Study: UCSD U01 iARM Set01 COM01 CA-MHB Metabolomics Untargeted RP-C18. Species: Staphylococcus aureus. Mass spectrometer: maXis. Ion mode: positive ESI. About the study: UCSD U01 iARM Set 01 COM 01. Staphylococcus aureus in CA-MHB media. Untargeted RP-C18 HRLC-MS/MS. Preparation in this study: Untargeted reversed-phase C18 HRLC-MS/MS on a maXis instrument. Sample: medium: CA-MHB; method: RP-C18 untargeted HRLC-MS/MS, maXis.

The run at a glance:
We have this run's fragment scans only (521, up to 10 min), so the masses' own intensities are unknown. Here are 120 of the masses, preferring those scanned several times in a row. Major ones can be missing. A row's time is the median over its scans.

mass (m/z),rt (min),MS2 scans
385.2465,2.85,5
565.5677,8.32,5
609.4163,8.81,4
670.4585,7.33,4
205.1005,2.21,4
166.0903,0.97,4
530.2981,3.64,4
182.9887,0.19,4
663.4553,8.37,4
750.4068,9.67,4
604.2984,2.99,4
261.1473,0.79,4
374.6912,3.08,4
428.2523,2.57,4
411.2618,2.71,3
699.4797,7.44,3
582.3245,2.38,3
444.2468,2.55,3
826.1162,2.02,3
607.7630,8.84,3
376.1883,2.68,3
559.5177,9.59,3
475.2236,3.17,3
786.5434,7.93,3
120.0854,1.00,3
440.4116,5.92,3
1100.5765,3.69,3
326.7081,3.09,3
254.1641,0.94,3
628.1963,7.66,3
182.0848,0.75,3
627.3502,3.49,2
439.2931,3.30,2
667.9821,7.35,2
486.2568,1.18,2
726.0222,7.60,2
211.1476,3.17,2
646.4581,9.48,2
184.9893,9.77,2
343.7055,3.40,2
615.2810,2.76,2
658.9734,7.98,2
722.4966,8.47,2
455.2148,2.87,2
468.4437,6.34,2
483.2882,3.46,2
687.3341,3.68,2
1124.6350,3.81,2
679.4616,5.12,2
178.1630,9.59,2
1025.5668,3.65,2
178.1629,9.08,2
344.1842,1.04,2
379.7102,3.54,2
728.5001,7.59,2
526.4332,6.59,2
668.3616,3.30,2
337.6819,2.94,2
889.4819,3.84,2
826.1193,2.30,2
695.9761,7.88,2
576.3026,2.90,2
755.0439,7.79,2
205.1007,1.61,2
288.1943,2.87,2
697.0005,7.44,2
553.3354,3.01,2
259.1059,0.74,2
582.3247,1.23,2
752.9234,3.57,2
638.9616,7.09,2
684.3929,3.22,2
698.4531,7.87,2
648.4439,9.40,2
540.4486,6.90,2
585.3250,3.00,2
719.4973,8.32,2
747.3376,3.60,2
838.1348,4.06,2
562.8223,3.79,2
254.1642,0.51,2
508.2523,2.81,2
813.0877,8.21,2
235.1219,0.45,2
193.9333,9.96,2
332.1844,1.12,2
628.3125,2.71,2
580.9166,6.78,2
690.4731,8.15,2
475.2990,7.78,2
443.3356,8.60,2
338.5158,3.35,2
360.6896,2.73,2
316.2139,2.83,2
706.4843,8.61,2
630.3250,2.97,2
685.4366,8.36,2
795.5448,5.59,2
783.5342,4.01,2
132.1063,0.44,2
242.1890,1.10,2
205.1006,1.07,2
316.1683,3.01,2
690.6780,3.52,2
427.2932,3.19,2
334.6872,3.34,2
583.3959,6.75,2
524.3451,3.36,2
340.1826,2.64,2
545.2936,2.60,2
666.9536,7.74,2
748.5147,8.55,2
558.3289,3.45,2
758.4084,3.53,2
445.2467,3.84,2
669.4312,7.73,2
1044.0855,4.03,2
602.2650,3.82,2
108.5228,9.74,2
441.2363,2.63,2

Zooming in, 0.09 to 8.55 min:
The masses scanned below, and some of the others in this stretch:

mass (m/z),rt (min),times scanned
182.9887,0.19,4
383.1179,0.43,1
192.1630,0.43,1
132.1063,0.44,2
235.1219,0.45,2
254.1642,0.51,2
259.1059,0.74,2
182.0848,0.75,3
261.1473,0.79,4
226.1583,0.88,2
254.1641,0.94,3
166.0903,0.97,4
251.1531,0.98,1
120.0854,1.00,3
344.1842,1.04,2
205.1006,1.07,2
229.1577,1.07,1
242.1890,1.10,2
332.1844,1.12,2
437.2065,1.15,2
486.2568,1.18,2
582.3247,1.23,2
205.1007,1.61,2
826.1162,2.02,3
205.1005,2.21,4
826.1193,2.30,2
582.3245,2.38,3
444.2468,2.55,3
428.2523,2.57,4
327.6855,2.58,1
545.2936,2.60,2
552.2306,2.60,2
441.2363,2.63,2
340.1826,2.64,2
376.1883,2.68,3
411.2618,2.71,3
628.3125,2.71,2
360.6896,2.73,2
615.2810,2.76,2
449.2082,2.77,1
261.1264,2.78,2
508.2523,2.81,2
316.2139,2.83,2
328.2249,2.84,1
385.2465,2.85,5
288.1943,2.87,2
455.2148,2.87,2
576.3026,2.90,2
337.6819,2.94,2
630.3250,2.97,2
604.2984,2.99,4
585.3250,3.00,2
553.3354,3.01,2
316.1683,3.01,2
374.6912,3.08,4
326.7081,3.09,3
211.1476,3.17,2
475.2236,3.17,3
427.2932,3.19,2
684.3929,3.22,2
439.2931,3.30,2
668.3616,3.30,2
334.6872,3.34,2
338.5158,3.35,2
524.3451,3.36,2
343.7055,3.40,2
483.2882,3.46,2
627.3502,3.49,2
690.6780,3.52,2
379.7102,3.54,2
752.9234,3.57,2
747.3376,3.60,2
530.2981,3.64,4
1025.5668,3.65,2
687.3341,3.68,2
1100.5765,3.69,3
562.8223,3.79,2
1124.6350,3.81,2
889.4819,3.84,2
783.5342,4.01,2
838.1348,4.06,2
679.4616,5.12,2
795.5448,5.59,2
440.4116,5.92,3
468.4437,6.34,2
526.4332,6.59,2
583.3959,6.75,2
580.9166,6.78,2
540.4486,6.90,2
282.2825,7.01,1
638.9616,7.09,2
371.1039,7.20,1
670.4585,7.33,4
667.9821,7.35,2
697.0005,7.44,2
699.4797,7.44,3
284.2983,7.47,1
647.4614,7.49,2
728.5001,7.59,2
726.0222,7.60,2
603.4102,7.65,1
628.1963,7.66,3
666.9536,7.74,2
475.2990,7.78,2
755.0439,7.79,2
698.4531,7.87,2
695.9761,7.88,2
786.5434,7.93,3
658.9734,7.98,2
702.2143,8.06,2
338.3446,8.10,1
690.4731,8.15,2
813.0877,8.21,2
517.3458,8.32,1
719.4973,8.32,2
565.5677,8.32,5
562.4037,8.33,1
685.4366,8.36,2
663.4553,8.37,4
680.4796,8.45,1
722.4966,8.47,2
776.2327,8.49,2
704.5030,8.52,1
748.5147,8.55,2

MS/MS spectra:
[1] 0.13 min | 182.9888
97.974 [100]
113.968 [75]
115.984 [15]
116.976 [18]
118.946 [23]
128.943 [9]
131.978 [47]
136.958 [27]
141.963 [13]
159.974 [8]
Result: Likely inorganic or metal-containing ion.

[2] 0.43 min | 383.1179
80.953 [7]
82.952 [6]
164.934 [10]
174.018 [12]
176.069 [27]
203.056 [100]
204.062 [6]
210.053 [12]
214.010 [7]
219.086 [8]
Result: Ion formula probably C12H24NaO12+. A better scan would help confirm this.
Assigned peaks:
- m/z 203.056 C8H11O6+
- m/z 219.086 C9H15O6+

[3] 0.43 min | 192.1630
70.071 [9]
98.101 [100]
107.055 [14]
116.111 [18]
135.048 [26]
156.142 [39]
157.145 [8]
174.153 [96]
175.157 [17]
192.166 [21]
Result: Precursor loses H2O to 174.153, 2 H2O to 156.142. No formula scored well. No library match.

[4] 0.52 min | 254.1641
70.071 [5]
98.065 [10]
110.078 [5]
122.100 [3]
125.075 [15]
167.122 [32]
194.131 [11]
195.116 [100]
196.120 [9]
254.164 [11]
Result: Ion formula probably C11H20N5O2+. A better scan would help confirm this. Some main peaks are unassigned, so the spectrum may be mixed.

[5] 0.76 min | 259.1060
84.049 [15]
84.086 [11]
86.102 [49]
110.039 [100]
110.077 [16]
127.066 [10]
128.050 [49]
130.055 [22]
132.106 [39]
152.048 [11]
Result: Ion formula probably C9H15N4O5+. Some main peaks are unassigned, so the spectrum may be mixed.

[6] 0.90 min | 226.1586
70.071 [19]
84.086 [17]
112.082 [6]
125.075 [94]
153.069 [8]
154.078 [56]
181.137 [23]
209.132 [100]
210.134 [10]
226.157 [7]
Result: Precursor loses NH3 to 209.132, CH3NO to 181.137. No formula scored well. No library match.

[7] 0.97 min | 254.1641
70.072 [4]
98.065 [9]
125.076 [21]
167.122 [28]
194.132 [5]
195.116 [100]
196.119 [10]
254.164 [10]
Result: Ion formula probably C11H20N5O2+. A better scan would help confirm this. Some main peaks are unassigned, so the spectrum may be mixed.

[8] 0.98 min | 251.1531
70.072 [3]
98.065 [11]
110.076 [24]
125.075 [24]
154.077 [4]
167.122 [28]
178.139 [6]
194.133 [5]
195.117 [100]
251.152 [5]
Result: Ion formula probably C12H19N4O2+. A better scan would help confirm this. Some main peaks are unassigned, so the spectrum may be mixed.

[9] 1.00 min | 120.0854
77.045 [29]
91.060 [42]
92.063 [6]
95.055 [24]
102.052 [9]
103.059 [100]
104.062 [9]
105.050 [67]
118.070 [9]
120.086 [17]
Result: Ion formula probably C5H14NS+. This spectrum alone may not be enough to confirm it. Some main peaks are unassigned, so the spectrum may be mixed.

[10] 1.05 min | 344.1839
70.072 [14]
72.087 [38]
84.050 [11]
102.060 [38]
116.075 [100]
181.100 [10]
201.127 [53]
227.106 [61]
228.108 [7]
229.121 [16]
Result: Ion formula probably C15H26N3O6+. Some main peaks are unassigned, so the spectrum may be mixed.

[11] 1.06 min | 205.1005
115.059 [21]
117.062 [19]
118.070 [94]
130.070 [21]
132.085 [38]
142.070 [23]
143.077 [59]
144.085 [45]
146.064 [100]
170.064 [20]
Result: Likely formula C11H12N2O2 ([M+H]+, ion C11H13N2O2+). Some main peaks are unassigned, so the spectrum may be mixed.

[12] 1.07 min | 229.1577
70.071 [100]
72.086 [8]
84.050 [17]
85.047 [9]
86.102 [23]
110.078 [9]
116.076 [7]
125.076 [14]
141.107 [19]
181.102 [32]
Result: The ion is C16H21O+. May be an in-source fragment. Some main peaks are unassigned, so the spectrum may be mixed.

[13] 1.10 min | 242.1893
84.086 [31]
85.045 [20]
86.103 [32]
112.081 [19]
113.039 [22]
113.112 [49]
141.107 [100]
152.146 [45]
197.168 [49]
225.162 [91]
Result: Precursor loses NH3 to 225.162, CH3NO to 197.168. No formula scored well. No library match.

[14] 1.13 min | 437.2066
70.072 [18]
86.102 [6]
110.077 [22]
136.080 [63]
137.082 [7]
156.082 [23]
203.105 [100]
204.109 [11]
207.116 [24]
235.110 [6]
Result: Likely formula C20H28N4O7 ([M+H]+, ion C20H29N4O7+). Likely class: Polypeptides. A better scan would help confirm this.
Ranked candidates for C20H28N4O7 [M+H]+:
- CC(NC(=O)C(N)Cc1ccc(O)cc1)C(=O)N1CCCC1C(=O)NC(CO)C(=O)O (in silico), p=0.12
- CC(N)C(=O)NC(Cc1ccc(O)cc1)C(=O)N1CCCC1C(=O)NC(CO)C(=O)O (in silico), p=0.03
- not listed, p=0.85
Assigned peaks:
- m/z 156.082 C11H10N+
- m/z 207.116 C16H15+

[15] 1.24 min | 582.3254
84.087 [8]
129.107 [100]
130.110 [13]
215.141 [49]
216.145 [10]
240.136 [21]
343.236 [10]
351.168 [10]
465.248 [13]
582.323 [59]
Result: Likely formula C26H43N7O8 ([M+H]+, ion C26H44N7O8+).

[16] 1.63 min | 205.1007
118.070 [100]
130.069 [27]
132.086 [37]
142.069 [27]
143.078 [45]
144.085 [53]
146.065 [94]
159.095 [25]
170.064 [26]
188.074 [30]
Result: Likely formula C11H12N2O2 ([M+H]+, ion C11H13N2O2+). Some main peaks are unassigned, so the spectrum may be mixed.

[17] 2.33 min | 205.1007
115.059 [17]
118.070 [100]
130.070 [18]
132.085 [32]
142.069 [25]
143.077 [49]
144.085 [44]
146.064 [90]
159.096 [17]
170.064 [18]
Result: The ion is C11H13N2O2+. Some main peaks are unassigned, so the spectrum may be mixed.

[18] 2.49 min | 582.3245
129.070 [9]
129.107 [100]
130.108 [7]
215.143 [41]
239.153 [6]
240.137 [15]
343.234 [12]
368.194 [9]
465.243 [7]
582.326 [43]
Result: Likely formula C26H43N7O8 ([M+H]+, ion C26H44N7O8+).

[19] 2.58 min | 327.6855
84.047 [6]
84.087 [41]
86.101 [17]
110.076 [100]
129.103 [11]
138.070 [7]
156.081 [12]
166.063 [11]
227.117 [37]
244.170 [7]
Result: No formula scored well. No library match.

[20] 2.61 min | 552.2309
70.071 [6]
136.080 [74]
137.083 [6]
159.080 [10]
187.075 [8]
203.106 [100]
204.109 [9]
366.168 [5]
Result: [M+H]+ of C24H33N5O10; a weak lead is CC(NC(=O)C(N)CC(=O)O)C(=O)NC(Cc1ccc(O)cc1)C(=O)N1CCCC1C(=O)NC(CO)C(=O)O or something close to it. Likely class: Polypeptides.
Assigned peaks:
- m/z 159.080 C11H11O+
- m/z 187.075 C12H11O2+
- m/z 203.106 C13H15O2+

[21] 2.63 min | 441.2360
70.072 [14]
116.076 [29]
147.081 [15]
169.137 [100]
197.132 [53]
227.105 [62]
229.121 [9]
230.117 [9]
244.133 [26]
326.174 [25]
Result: Likely formula C20H32N4O7 ([M+H]+, ion C20H33N4O7+).
Ranked candidates for C20H32N4O7 [M+H]+:
- CC(C)C(NC(=O)C1CCCN1)C(=O)NC(CCC(=O)O)C(=O)N1CCCC1C(=O)O (in silico), p=0.14
- not listed, p=0.86
Assigned peaks:
- m/z 147.081 C10H11O+
- m/z 197.132 C15H17+
- m/z 229.121 C15H17O2+
- m/z 230.117 C14H16NO2+
- m/z 244.133 C15H18NO2+

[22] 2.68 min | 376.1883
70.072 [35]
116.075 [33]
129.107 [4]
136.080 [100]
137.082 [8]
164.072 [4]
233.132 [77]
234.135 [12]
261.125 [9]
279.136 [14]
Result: The ion is C19H26N3O5+. Some main peaks are unassigned, so the spectrum may be mixed.

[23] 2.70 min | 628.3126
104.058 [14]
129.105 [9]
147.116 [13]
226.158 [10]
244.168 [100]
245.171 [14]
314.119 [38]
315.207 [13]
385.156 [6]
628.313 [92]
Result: Likely formula C27H45N7O8S ([M+H]+, ion C27H46N7O8S+).
Ranked candidates for C27H45N7O8S [M+H]+:
- CSCCC(NC(=O)C(C)NC(=O)C1CCC(=O)N1)C(=O)NC(C)C(=O)N1CCCC1C(=O)NC(CCCCN)C(=O)O (in silico), p=0.19
- not listed, p=0.81
Assigned peaks:
- m/z 147.116 C11H15+
- m/z 226.158 C16H20N+
- m/z 315.207 C19H27N2O2+
- m/z 385.156 C16H25N4O5S+
- m/z 628.313 C27H46N7O8S+ precursor

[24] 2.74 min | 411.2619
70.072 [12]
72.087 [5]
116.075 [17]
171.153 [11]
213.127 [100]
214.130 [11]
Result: [M+H]+ of C20H34N4O5; a weak lead is CC(C)C(N)C(=O)NC(C(=O)N1CCCC1C(=O)N1CCCC1C(=O)O)C(C)C or something close to it. Likely class: Polypeptides. A better scan would help confirm this.
Assigned peaks:
- m/z 213.127 C15H17O+

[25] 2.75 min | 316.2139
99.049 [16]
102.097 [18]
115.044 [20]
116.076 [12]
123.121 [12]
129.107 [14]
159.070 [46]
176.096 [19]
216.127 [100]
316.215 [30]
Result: Ion formula probably C16H30NO5+. Some main peaks are unassigned, so the spectrum may be mixed.

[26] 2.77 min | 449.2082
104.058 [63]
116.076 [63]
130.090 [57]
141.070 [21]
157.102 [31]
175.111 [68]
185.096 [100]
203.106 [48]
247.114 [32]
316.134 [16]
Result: [M+H]+ of C18H32N4O7S; a weak lead is CSCCC(NC(=O)C(NC(=O)C(N)C(C)O)C(C)O)C(=O)N1CCCC1C(=O)O or something close to it. Likely class: Carboxylic acids and derivatives.
Assigned peaks:
- m/z 141.070 C11H9+
- m/z 157.102 C12H13+
- m/z 175.111 C12H15O+
- m/z 185.096 C13H13O+
- m/z 203.106 C13H15O2+
- m/z 247.114 C15H19OS+
- m/z 316.134 C13H22N3O4S+

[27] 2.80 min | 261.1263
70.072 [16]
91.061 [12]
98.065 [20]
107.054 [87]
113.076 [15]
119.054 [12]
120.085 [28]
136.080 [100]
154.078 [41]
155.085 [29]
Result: Ion formula probably C14H17N2O3+. A better scan would help confirm this. Some main peaks are unassigned, so the spectrum may be mixed.

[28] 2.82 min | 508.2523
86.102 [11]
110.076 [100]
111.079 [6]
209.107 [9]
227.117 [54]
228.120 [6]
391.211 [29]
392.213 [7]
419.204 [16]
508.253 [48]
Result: Likely formula C22H33N7O7 ([M+H]+, ion C22H34N7O7+).

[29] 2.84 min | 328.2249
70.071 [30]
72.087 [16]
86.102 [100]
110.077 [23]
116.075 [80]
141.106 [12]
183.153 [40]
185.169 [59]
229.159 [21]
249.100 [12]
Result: Ion formula probably C16H30N3O4+. Some main peaks are unassigned, so the spectrum may be mixed.

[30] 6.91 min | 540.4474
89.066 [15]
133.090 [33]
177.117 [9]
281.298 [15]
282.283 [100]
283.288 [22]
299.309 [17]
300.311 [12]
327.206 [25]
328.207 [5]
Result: Ion formula probably C28H62NO8+. Some main peaks are unassigned, so the spectrum may be mixed.

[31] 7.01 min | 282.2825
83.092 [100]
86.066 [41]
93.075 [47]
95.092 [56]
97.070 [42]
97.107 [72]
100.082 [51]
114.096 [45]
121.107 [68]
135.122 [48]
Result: Ion formula probably C18H36NO+. A better scan would help confirm this. Some main peaks are unassigned, so the spectrum may be mixed.

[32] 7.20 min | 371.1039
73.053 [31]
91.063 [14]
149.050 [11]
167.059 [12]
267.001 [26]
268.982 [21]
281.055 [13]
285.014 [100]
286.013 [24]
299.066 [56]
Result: Likely siloxane background ion.

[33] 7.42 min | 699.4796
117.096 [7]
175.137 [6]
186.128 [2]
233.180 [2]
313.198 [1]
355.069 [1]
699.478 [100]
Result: Likely siloxane background ion. A better scan would help confirm this.

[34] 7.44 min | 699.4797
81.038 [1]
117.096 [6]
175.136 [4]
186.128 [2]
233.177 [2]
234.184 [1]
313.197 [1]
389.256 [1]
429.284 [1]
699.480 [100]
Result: Likely siloxane background ion. A better scan would help confirm this.

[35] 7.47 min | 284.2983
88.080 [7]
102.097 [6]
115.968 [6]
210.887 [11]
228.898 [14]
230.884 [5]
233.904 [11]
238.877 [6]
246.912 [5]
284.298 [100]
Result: Likely inorganic or metal-containing ion.

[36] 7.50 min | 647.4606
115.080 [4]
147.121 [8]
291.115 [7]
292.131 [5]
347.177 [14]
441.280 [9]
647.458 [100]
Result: The ion is C42H64O3P+. A better scan would help confirm this.

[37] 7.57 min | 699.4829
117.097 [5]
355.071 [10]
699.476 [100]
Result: Likely siloxane background ion.

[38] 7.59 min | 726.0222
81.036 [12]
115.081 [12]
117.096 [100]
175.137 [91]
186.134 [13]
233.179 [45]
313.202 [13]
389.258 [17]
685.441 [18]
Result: No formula scored well. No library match.

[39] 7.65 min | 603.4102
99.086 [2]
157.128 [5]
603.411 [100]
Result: Ion formula probably C30H60NaO10+.

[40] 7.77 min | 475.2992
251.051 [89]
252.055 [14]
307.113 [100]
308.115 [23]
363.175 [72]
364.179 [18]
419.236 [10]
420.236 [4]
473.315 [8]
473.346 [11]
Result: Likely formula C28H43O4P ([M+H]+, ion C28H44O4P+).

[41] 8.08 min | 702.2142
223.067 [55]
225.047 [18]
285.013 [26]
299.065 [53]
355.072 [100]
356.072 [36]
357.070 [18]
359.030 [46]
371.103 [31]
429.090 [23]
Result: Likely siloxane background ion.

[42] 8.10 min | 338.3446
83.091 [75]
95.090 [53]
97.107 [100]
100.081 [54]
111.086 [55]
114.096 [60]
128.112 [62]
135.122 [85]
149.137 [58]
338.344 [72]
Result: Ion formula probably C22H44NO+. Some main peaks are unassigned, so the spectrum may be mixed.

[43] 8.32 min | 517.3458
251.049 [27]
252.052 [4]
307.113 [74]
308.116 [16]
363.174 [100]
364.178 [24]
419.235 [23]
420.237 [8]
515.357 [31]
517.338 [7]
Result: Likely formula C31H49O4P ([M+H]+, ion C31H50O4P+).

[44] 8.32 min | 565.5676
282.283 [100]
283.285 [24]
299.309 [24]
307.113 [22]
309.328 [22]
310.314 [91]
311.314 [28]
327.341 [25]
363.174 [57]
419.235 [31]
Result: Ion formula probably C36H73N2O2+. A better scan would help confirm this. Some main peaks are unassigned, so the spectrum may be mixed.

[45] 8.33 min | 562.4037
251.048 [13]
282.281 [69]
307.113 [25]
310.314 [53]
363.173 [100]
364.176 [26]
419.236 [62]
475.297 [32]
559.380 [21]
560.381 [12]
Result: Ion formula probably C33H57NO4P+.
Assigned peaks:
- m/z 282.281 C18H36NO+
- m/z 363.173 C20H28O4P+
- m/z 419.236 C24H36O4P+
- m/z 475.297 C28H44O4P+

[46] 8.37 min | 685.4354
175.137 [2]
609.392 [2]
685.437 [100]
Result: Ion formula probably C42H63NaO4P+. Another ion of the same compound would help confirm this.

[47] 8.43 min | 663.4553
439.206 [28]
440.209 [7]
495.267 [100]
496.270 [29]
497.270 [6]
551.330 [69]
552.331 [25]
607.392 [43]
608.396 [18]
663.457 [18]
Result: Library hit: Tris(2,4-di-tert-butylphenyl)phosphate; C42H63O4P; [M+H]+; CC(C)(C)c1ccc(OP(=O)(Oc2ccc(C(C)(C)C)cc2C(C)(C)C)Oc2ccc(C(C)(C)C)cc2C(C)(C)C)c(C(C)(C)C)c1.
Assigned peaks:
- m/z 439.206 C26H32O4P+
- m/z 495.267 C30H40O4P+
- m/z 551.330 C34H48O4P+
- m/z 607.392 C38H56O4P+
- m/z 663.457 C42H64O4P+ precursor

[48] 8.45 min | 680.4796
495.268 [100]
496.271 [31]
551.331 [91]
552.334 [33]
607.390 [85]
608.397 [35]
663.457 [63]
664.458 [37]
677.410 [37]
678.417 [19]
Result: Comes out with scan 47, and together they fit one molecule, C42H63O4P, as [M+H]+ there and [M+NH4]+ here. Likely Tris(2,4-di-tert-butylphenyl)phosphate, CC(C)(C)c1ccc(OP(=O)(Oc2ccc(C(C)(C)C)cc2C(C)(C)C)Oc2ccc(C(C)(C)C)cc2C(C)(C)C)c(C(C)(C)C)c1 (C42H63O4P, [M+NH4]+).
Ranked candidates for C42H63O4P [M+NH4]+:
- Tris(2,4-di-tert-butylphenyl)phosphate, CC(C)(C)c1ccc(OP(=O)(Oc2ccc(C(C)(C)C)cc2C(C)(C)C)Oc2ccc(C(C)(C)C)cc2C(C)(C)C)c(C(C)(C)C)c1, p=0.74
- not listed, p=0.26
Assigned peaks:
- m/z 495.268 C30H40O4P+
- m/z 551.331 C34H48O4P+
- m/z 607.390 C38H56O4P+
- m/z 663.457 C42H64O4P+

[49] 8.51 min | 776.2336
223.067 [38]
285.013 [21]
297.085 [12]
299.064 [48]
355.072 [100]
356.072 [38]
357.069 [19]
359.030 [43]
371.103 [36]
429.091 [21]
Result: Likely siloxane background ion.

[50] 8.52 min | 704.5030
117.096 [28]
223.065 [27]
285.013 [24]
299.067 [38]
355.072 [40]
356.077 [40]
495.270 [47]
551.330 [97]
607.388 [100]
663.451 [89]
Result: Likely siloxane background ion. A better scan would help confirm this.

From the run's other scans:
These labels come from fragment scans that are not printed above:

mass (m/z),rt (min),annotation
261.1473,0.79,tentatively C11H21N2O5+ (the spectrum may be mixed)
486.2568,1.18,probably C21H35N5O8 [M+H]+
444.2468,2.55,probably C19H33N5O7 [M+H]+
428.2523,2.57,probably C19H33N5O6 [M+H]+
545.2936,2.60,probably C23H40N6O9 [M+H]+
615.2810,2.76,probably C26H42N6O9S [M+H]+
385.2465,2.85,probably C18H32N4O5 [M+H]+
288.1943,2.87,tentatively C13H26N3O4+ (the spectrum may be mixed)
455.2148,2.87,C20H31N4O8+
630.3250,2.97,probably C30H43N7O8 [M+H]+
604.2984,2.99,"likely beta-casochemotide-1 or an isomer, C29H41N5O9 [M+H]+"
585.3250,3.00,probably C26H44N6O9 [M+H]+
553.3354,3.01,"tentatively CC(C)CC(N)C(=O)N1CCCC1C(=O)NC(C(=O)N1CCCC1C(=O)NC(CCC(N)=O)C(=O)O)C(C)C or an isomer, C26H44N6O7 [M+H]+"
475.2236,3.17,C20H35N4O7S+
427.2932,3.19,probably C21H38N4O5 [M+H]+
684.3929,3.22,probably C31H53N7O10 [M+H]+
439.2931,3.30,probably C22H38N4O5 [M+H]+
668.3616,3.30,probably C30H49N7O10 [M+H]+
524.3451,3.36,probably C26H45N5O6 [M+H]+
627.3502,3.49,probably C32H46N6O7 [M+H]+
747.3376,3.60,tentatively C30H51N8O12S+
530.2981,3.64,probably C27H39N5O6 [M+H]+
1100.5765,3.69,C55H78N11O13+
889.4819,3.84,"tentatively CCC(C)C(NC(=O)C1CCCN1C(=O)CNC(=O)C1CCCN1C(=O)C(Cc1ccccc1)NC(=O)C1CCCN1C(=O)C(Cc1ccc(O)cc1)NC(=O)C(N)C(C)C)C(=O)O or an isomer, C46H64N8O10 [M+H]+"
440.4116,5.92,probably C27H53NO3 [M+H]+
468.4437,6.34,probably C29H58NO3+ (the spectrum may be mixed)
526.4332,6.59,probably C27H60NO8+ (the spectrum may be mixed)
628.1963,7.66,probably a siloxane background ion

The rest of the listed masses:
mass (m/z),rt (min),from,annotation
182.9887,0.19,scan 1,probably an inorganic or metal-containing ion
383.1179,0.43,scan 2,tentatively C12H24NaO12+
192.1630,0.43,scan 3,unknown
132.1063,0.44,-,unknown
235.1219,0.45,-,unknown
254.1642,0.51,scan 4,tentatively C11H20N5O2+ (the spectrum may be mixed)
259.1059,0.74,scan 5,tentatively C9H15N4O5+ (the spectrum may be mixed)
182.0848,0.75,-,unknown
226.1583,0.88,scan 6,unknown
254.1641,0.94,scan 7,tentatively C11H20N5O2+ (the spectrum may be mixed)
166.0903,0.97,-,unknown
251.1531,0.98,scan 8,tentatively C12H19N4O2+ (the spectrum may be mixed)
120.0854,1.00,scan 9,tentatively C5H14NS+ (the spectrum may be mixed)
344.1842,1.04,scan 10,tentatively C15H26N3O6+ (the spectrum may be mixed)
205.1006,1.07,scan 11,probably C11H12N2O2 [M+H]+ (the spectrum may be mixed)
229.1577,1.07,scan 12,probably C16H21O+ (the spectrum may be mixed)
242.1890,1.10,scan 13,unknown
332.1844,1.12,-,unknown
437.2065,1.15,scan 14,probably C20H28N4O7 [M+H]+
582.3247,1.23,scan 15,probably C26H43N7O8 [M+H]+
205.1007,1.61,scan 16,probably C11H12N2O2 [M+H]+ (the spectrum may be mixed)
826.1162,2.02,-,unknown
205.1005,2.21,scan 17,probably C11H13N2O2+ (the spectrum may be mixed)
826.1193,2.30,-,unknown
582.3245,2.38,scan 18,probably C26H43N7O8 [M+H]+
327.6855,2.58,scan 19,unknown
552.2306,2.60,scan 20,"tentatively CC(NC(=O)C(N)CC(=O)O)C(=O)NC(Cc1ccc(O)cc1)C(=O)N1CCCC1C(=O)NC(CO)C(=O)O or an isomer, C24H33N5O10 [M+H]+"
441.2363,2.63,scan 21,probably C20H32N4O7 [M+H]+
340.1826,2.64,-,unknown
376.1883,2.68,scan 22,probably C19H26N3O5+ (the spectrum may be mixed)
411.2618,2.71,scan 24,"tentatively CC(C)C(N)C(=O)NC(C(=O)N1CCCC1C(=O)N1CCCC1C(=O)O)C(C)C or an isomer, C20H34N4O5 [M+H]+"
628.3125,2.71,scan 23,probably C27H45N7O8S [M+H]+
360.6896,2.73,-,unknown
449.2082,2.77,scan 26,"tentatively CSCCC(NC(=O)C(NC(=O)C(N)C(C)O)C(C)O)C(=O)N1CCCC1C(=O)O or an isomer, C18H32N4O7S [M+H]+"
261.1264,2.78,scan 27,tentatively C14H17N2O3+ (the spectrum may be mixed)
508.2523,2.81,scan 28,probably C22H33N7O7 [M+H]+
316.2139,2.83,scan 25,tentatively C16H30NO5+ (the spectrum may be mixed)
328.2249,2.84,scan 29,tentatively C16H30N3O4+ (the spectrum may be mixed)
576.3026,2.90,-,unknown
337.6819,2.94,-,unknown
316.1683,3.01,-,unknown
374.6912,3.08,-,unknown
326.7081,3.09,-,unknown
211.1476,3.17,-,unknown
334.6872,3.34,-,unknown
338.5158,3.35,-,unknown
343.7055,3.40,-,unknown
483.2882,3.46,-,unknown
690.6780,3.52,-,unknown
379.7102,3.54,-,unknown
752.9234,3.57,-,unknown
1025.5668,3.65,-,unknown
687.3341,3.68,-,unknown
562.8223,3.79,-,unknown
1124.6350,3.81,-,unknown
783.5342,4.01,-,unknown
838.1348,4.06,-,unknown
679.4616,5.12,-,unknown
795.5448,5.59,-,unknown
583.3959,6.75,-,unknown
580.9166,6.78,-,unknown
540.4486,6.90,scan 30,tentatively C28H62NO8+ (the spectrum may be mixed)
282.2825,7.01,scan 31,tentatively C18H36NO+ (the spectrum may be mixed)
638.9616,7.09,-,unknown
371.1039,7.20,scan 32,probably a siloxane background ion
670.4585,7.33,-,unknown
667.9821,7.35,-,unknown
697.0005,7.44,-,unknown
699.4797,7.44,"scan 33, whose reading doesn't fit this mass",unknown
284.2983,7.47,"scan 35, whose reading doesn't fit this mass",unknown
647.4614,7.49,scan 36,probably C42H64O3P+
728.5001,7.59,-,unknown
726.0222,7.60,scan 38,unknown
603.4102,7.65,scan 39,tentatively C30H60NaO10+
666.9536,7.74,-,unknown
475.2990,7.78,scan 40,probably C28H43O4P [M+H]+
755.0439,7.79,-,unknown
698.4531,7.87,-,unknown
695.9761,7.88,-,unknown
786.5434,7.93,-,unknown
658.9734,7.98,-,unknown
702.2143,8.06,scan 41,probably a siloxane background ion
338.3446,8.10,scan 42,tentatively C22H44NO+ (the spectrum may be mixed)
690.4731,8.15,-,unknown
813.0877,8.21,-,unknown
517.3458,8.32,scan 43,probably C31H49O4P [M+H]+
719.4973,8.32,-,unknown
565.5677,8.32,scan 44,tentatively C36H73N2O2+ (the spectrum may be mixed)
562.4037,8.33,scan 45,tentatively C33H57NO4P+
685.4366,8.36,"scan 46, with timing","probably [M+Na]+ of the molecule that gives 663.4553 (putatively Tris(2,4-di-tert-butylphenyl)phosphate), usually a lab contaminant"
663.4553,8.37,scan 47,"putatively Tris(2,4-di-tert-butylphenyl)phosphate, C42H63O4P [M+H]+, usually a lab contaminant"
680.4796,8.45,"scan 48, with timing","probably [M+NH4]+ of the molecule that gives 663.4553 (putatively Tris(2,4-di-tert-butylphenyl)phosphate), usually a lab contaminant"
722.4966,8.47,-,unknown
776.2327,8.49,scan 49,probably a siloxane background ion
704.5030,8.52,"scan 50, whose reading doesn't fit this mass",unknown
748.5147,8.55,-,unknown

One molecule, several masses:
- At 8.37 min, 3 masses probably come from one molecule, putatively Tris(2,4-di-tert-butylphenyl)phosphate (C42H63O4P), usually a lab contaminant: 663.4553 [M+H]+, 685.4366 [M+Na]+ and 680.4796 [M+NH4]+.